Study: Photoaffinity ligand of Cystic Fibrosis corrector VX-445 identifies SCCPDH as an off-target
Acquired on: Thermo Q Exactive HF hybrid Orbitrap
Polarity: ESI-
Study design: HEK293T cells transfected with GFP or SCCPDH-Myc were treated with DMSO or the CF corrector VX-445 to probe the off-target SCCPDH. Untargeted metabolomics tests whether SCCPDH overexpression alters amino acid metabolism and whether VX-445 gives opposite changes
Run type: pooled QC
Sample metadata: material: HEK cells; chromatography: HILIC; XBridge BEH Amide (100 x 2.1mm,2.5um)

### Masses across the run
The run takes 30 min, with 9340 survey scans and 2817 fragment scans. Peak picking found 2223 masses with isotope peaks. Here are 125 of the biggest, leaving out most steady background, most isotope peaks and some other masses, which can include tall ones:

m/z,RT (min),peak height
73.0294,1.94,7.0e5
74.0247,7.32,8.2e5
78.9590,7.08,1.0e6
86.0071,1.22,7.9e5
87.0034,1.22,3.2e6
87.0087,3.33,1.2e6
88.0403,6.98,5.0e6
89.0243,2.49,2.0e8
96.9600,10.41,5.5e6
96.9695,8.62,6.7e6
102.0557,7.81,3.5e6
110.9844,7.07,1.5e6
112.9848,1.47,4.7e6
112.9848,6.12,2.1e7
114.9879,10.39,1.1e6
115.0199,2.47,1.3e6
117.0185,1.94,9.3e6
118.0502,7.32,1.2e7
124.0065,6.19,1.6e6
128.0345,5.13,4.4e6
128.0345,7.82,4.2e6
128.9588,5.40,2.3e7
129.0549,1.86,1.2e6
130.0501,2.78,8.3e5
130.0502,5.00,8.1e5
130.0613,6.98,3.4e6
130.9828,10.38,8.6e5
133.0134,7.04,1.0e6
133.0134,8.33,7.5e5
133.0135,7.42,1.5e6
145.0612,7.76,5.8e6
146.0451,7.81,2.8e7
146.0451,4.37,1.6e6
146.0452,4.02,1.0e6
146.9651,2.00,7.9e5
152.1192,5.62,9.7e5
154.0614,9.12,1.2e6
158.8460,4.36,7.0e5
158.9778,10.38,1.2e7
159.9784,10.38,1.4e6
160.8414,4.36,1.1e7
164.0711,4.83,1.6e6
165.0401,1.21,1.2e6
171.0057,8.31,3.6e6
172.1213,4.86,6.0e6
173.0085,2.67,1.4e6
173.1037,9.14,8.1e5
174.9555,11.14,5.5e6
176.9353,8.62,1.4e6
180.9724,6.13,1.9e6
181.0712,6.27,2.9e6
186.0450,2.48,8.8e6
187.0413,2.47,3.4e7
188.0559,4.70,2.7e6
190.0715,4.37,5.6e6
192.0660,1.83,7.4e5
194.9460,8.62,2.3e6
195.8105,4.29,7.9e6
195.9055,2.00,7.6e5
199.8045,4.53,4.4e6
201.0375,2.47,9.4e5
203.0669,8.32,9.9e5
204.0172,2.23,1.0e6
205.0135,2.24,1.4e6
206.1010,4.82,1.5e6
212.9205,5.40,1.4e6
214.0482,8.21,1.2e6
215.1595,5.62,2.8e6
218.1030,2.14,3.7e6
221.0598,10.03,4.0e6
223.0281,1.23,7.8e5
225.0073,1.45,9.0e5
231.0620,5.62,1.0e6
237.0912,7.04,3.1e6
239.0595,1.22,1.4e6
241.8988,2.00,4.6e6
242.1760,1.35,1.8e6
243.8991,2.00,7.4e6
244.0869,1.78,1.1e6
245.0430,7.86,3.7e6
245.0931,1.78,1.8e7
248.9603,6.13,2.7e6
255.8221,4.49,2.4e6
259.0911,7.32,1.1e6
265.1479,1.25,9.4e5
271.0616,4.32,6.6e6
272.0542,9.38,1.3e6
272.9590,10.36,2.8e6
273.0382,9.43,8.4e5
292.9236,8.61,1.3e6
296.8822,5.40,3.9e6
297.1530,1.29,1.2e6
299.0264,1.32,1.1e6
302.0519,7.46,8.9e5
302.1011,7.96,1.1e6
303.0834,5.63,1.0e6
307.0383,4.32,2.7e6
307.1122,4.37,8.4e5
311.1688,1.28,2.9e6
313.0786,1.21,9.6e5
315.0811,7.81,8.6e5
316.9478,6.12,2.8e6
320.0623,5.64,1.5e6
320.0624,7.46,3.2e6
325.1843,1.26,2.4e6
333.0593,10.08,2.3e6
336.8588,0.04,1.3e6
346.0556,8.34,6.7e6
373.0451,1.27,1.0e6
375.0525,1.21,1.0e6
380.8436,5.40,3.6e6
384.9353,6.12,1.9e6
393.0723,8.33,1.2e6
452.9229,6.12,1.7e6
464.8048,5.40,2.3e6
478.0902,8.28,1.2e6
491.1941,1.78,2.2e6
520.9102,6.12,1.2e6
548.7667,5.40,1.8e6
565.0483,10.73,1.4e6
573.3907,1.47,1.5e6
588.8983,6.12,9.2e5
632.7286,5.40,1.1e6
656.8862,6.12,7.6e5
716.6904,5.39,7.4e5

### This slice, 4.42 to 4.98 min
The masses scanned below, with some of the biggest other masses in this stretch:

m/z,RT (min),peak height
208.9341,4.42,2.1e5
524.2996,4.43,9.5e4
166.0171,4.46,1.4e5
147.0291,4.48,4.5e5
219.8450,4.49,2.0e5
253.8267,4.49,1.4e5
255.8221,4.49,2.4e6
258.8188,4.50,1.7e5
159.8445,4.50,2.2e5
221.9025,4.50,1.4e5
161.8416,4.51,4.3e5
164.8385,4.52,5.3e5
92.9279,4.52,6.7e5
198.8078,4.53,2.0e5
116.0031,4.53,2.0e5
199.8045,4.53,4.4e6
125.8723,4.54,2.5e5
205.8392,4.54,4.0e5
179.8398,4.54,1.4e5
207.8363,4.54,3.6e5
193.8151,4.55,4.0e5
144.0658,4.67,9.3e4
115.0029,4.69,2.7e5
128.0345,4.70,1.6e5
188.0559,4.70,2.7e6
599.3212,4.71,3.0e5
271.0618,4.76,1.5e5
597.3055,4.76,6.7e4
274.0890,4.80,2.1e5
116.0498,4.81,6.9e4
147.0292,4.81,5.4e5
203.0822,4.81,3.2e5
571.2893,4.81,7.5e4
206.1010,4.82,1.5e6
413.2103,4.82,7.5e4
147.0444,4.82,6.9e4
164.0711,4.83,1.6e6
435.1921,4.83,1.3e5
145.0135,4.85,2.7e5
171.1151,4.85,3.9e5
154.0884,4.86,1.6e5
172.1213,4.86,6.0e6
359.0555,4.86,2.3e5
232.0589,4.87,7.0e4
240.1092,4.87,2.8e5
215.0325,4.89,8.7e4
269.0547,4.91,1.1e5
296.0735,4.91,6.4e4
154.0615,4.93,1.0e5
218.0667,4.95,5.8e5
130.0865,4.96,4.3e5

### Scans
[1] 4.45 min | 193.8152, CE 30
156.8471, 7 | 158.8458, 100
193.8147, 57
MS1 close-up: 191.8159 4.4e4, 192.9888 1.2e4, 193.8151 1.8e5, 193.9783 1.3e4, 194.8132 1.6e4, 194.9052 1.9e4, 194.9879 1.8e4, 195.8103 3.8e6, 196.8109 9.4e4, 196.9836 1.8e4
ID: Likely inorganic or metal-containing ion.

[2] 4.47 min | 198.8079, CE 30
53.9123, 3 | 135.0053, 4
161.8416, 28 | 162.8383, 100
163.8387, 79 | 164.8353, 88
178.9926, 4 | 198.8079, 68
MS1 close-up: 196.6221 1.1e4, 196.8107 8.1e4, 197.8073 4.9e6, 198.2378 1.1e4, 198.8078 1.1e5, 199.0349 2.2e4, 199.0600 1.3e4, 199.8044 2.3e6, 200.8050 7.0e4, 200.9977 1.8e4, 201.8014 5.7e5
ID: Likely inorganic or metal-containing ion.

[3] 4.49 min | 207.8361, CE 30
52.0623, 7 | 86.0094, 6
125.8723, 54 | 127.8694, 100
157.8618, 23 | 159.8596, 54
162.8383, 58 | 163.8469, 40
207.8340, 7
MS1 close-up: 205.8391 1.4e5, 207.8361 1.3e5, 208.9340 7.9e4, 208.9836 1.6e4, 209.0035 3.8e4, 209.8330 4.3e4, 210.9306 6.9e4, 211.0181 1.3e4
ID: Likely inorganic or metal-containing ion.

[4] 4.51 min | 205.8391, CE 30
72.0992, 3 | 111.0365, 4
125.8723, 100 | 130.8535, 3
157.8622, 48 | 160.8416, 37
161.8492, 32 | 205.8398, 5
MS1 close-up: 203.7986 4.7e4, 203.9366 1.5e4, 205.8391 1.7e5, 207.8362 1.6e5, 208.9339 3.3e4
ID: Likely inorganic or metal-containing ion.

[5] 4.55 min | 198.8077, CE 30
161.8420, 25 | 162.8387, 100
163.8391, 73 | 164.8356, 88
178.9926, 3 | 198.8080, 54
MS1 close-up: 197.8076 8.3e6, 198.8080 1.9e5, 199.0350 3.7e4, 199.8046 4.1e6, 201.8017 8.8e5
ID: Likely inorganic or metal-containing ion.

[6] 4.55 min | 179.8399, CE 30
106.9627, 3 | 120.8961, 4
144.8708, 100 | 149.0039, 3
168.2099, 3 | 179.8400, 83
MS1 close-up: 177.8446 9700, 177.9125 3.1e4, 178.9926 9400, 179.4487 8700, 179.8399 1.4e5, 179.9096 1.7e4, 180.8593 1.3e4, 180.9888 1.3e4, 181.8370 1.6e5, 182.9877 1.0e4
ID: Likely inorganic or metal-containing ion.

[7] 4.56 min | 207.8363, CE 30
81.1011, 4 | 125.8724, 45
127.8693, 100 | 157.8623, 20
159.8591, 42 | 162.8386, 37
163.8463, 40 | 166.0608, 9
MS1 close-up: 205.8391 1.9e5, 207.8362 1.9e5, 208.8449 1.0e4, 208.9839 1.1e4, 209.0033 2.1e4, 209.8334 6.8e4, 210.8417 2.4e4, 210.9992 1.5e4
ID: Likely inorganic or metal-containing ion.

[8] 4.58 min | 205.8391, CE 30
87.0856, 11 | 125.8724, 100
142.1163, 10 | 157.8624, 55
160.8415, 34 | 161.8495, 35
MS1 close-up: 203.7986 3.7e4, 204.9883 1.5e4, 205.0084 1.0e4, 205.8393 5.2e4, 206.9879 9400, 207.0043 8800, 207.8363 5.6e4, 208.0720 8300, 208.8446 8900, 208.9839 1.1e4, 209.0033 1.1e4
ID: Likely inorganic or metal-containing ion.

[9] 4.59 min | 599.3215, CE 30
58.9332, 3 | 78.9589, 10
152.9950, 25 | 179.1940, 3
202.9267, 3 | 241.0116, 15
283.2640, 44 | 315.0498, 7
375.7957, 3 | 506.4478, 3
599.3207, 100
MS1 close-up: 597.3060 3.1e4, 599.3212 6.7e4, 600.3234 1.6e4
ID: Lipid: LPI 18:0 (C27H53O12P, [M-H]-).
Peak formulas, by exact mass: m/z 78.9589 O3P-; m/z 152.9950 C3H6O5P-; m/z 283.2640 C18H35O2-; m/z 599.3207 C27H52O12P- precursor

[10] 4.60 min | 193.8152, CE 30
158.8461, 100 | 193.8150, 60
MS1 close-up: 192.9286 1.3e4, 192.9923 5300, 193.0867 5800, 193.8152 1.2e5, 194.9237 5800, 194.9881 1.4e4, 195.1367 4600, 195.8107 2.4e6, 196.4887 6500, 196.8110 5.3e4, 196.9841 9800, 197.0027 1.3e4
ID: Likely inorganic or metal-containing ion. This scan alone may not settle the call.

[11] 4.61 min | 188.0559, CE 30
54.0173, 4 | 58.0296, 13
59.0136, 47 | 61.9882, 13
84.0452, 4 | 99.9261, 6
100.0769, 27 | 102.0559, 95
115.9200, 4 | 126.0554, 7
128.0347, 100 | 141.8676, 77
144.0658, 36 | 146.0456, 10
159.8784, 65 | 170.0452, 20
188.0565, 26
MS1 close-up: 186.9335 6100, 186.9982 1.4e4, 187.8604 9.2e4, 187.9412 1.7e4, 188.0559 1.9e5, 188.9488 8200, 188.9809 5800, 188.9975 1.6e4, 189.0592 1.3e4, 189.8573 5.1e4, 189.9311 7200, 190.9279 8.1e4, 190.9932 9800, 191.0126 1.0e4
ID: Ion formula C7H10NO5-; adduct and structure open.
Peak formulas, by exact mass: m/z 58.0296 C2H4NO- (loss of C5H6O4); m/z 59.0136 C2H3O2- (loss of C5H7NO3); m/z 100.0769 C5H10NO- (loss of C2O4); m/z 102.0559 C4H8NO2- (loss of C3H2O3); m/z 126.0554 C6H8NO2- (loss of CH2O3); m/z 128.0347 C5H6NO3- (loss of C2H4O2); m/z 144.0658 C6H10NO3- (loss of CO2); m/z 146.0456 C5H8NO4- (loss of C2H2O); m/z 170.0452 C7H8NO4- (loss of H2O); m/z 188.0565 C7H10NO5- precursor

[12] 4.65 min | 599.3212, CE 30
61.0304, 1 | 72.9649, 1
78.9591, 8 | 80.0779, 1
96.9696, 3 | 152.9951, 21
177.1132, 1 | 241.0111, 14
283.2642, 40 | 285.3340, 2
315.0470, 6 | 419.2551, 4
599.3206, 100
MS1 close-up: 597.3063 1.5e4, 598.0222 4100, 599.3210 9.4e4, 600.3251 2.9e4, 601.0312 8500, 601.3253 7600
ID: [M-H]- of LPI 18:0, C27H53O12P (rule-based lipid annotation).
Peak formulas, by exact mass: m/z 78.9591 O3P-; m/z 96.9696 H2O4P-; m/z 152.9951 C3H6O5P-; m/z 241.0111 C6H10O8P-; m/z 283.2642 C18H35O2-; m/z 419.2551 C21H40O6P- (loss of C6H12O6); m/z 599.3206 C27H52O12P- precursor

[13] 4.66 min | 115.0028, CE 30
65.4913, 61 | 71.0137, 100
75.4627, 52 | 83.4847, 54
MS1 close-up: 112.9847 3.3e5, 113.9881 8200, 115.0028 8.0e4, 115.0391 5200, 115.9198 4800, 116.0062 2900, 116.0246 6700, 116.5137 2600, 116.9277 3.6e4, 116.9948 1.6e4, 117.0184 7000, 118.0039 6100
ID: Ion formula C4H3O4-; adduct and structure open. This scan alone may not settle the call. Some main peaks are unassigned, so the spectrum may be mixed.

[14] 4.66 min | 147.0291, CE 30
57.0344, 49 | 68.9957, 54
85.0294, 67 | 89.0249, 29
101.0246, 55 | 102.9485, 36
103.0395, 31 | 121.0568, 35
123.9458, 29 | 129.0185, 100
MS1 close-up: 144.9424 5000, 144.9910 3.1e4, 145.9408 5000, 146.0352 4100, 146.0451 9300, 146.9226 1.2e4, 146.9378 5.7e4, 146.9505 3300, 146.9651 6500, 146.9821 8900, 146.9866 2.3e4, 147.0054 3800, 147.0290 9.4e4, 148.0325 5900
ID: Ion formula C5H7O5-; adduct and structure open.
Peak formulas, by exact mass: m/z 57.0344 C3H5O- (loss of C2H2O4); m/z 85.0294 C4H5O2- (loss of CH2O3); m/z 89.0249 C3H5O3- (loss of C2H2O2); m/z 101.0246 C4H5O3- (loss of CH2O2); m/z 103.0395 C4H7O3- (loss of CO2); m/z 129.0185 C5H5O4- (loss of H2O)

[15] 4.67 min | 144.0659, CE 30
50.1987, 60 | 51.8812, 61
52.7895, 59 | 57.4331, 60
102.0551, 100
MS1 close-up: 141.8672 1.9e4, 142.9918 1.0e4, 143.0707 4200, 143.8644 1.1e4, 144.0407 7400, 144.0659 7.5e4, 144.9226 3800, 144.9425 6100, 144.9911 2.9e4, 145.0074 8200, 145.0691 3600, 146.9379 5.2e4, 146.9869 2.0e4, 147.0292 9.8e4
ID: Ion formula C6H10NO3-; adduct and structure open. This scan alone may not settle the call. Some main peaks are unassigned, so the spectrum may be mixed.

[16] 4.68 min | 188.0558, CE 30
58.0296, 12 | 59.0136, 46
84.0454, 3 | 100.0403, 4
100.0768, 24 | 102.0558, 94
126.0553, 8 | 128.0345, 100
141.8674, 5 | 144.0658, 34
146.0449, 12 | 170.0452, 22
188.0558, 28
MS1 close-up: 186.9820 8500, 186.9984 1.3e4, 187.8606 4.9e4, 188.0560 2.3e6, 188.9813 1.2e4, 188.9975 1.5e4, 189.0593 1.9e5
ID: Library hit: N-acetyl-dl-glutamic acid; C7H11NO5; [M-H]-; CC(=O)NC(CCC(=O)O)C(=O)O. Regioisomers cannot be ruled out by MS2.
Peak formulas, by exact mass: m/z 58.0296 C2H4NO- (loss of C5H6O4); m/z 59.0136 C2H3O2- acetate or sugar cross-ring ion; m/z 84.0454 C4H6NO- (loss of C3H4O4); m/z 100.0403 C4H6NO2- (loss of C3H4O3); m/z 100.0768 C5H10NO- (loss of C2O4); m/z 102.0558 C4H8NO2- (loss of C3H2O3); m/z 126.0553 C6H8NO2- (loss of CH2O3); m/z 128.0345 C5H6NO3- (*CC(NC(C)=O)C(=O)O); m/z 144.0658 C6H10NO3- (loss of CO2); m/z 146.0449 C5H8NO4- (loss of C2H2O); m/z 170.0452 C7H8NO4- (loss of H2O); m/z 188.0558 C7H10NO5- precursor

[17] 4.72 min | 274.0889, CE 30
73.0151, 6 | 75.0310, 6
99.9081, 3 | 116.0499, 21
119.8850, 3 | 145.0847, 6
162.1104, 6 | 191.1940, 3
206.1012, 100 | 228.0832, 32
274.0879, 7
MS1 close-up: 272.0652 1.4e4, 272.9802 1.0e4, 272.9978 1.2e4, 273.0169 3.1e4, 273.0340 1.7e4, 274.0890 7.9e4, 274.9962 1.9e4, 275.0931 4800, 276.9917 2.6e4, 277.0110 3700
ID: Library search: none. Tentative formulas, best first: C15H16NO2S-, score 0.24. Precursor loses CH2O2 to 228.0832.

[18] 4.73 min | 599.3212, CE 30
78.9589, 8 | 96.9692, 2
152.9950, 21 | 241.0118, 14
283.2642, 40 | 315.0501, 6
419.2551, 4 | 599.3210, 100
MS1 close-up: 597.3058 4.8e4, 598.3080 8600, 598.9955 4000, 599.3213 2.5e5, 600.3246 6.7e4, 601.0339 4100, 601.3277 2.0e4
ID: [M-H]- of LPI 18:0, C27H53O12P (rule-based lipid annotation).
Peak formulas, by exact mass: m/z 78.9589 O3P-; m/z 96.9692 H2O4P-; m/z 152.9950 C3H6O5P-; m/z 283.2642 C18H35O2-; m/z 419.2551 C21H40O6P- (loss of C6H12O6); m/z 599.3210 C27H52O12P- precursor

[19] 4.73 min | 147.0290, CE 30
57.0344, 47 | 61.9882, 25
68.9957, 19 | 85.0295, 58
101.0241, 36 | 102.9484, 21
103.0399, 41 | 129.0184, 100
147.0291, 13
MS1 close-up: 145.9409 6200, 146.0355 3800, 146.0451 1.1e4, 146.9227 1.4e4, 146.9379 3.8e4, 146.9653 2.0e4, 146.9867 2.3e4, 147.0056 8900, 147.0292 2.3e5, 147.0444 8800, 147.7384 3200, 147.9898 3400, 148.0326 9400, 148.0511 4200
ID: Ion formula C5H7O5-; adduct and structure open. Likely class: Hydroxy acids and derivatives.
Peak formulas, by exact mass: m/z 57.0344 C3H5O- (loss of C2H2O4); m/z 85.0295 C4H5O2- (loss of CH2O3); m/z 101.0241 C4H5O3- (loss of CH2O2); m/z 103.0399 C4H7O3- (loss of CO2); m/z 129.0184 C5H5O4- (loss of H2O); m/z 147.0291 C5H7O5- precursor

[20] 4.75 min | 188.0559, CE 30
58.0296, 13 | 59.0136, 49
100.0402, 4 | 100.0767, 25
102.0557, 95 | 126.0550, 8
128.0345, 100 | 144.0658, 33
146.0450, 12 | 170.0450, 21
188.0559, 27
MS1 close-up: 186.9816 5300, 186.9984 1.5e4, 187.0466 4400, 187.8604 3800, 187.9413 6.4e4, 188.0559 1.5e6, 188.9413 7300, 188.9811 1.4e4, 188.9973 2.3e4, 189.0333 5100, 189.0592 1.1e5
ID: Level 2: N-acetyl-dl-glutamic acid | C7H11NO5 | [M-H]- | O=C(C)NC(CCC(=O)O)C(=O)O Isomers are not excluded.
Peak formulas, by exact mass: m/z 58.0296 C2H4NO- (loss of C5H6O4); m/z 59.0136 C2H3O2- acetate or sugar cross-ring ion; m/z 100.0402 C4H6NO2- (loss of C3H4O3); m/z 100.0767 C5H10NO- (loss of C2O4); m/z 102.0557 C4H8NO2- (loss of C3H2O3); m/z 126.0550 C6H8NO2- (loss of CH2O3); m/z 128.0345 C5H6NO3- (*CC(NC(C)=O)C(=O)O); m/z 144.0658 C6H10NO3- (loss of CO2); m/z 146.0450 C5H8NO4- (loss of C2H2O); m/z 170.0450 C7H8NO4- (loss of H2O); m/z 188.0559 C7H10NO5- precursor

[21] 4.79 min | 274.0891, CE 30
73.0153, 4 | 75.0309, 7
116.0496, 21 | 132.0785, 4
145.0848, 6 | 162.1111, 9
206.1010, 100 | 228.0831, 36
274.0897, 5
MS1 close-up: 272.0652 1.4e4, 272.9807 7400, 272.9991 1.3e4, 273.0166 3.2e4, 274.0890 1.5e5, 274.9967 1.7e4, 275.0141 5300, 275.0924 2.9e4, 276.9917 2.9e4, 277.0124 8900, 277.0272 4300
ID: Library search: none. Tentative formulas, best first: C15H16NO2S-, score 0.31. Precursor loses CH2O2 to 228.0831.

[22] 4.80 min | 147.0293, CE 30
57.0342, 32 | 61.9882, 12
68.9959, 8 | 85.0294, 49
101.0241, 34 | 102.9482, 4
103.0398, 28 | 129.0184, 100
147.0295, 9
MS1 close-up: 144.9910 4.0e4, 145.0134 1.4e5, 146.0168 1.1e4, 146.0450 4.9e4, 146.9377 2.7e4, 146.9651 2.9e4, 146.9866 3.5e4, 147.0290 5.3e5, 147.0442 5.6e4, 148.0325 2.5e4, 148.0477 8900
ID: Ion formula C5H7O5-; adduct and structure open.
Peak formulas, by exact mass: m/z 57.0342 C3H5O- (loss of C2H2O4); m/z 85.0294 C4H5O2- (loss of CH2O3); m/z 101.0241 C4H5O3- (loss of CH2O2); m/z 103.0398 C4H7O3- (loss of CO2); m/z 129.0184 C5H5O4- (loss of H2O); m/z 147.0295 C5H7O5- precursor

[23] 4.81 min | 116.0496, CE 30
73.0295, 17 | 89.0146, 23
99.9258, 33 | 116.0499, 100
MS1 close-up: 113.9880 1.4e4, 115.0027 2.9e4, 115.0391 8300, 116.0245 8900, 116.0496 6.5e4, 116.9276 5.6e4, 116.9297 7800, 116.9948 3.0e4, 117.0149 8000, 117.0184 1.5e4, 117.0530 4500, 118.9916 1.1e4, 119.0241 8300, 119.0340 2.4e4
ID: Ion formula C8H6N-; adduct and structure open. May be an in-source fragment.

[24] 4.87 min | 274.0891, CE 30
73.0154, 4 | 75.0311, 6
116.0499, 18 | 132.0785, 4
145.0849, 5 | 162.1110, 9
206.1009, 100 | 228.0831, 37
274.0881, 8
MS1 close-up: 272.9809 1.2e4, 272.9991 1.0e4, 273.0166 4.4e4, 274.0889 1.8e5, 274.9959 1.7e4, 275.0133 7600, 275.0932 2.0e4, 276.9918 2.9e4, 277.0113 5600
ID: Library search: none. Tentative formulas, best first: C15H16NO2S-, score 0.30. Precursor loses CH2O2 to 228.0831.

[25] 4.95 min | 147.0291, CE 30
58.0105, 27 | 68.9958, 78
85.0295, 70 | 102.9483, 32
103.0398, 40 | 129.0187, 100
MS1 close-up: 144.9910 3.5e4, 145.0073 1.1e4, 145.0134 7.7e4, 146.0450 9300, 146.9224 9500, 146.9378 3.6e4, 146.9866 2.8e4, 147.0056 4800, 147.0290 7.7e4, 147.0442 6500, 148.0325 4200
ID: Ion formula C5H7O5-; adduct and structure open. This scan alone may not settle the call. The spectrum may be mixed.
Peak formulas, by exact mass: m/z 85.0295 C4H5O2- (loss of CH2O3); m/z 103.0398 C4H7O3- (loss of CO2); m/z 129.0187 C5H5O4- (loss of H2O)

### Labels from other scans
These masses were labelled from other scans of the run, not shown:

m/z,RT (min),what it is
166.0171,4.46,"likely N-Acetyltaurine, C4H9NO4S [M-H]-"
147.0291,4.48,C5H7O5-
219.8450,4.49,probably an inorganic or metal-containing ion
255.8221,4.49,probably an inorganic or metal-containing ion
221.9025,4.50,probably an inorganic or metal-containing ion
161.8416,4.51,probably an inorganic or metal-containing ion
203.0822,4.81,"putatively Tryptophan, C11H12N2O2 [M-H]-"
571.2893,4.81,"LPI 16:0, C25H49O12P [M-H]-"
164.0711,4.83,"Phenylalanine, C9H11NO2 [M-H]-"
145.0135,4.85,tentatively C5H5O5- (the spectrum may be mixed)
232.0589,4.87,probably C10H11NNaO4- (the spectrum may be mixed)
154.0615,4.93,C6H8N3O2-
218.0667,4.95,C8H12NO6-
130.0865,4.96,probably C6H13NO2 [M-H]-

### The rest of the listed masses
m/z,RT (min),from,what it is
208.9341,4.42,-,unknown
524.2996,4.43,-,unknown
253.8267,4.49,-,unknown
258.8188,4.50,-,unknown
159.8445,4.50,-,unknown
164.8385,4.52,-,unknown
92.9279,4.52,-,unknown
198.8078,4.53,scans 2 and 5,probably an inorganic or metal-containing ion
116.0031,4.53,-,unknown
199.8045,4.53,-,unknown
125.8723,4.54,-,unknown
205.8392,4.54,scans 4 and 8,probably an inorganic or metal-containing ion
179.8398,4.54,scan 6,probably an inorganic or metal-containing ion
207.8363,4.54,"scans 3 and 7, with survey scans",probably an isotope peak of 205.8392
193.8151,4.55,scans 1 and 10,probably an inorganic or metal-containing ion
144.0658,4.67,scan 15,probably C6H10NO3- (the spectrum may be mixed)
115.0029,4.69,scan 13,probably C4H3O4- (the spectrum may be mixed)
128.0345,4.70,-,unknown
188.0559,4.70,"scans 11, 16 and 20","putatively N-acetyl-dl-glutamic acid, C7H11NO5 [M-H]-"
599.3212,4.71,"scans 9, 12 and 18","LPI 18:0, C27H53O12P [M-H]-"
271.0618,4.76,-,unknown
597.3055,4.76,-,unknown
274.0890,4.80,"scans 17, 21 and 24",unknown
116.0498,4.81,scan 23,probably C8H6N-
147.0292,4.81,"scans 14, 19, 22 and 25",C5H7O5-
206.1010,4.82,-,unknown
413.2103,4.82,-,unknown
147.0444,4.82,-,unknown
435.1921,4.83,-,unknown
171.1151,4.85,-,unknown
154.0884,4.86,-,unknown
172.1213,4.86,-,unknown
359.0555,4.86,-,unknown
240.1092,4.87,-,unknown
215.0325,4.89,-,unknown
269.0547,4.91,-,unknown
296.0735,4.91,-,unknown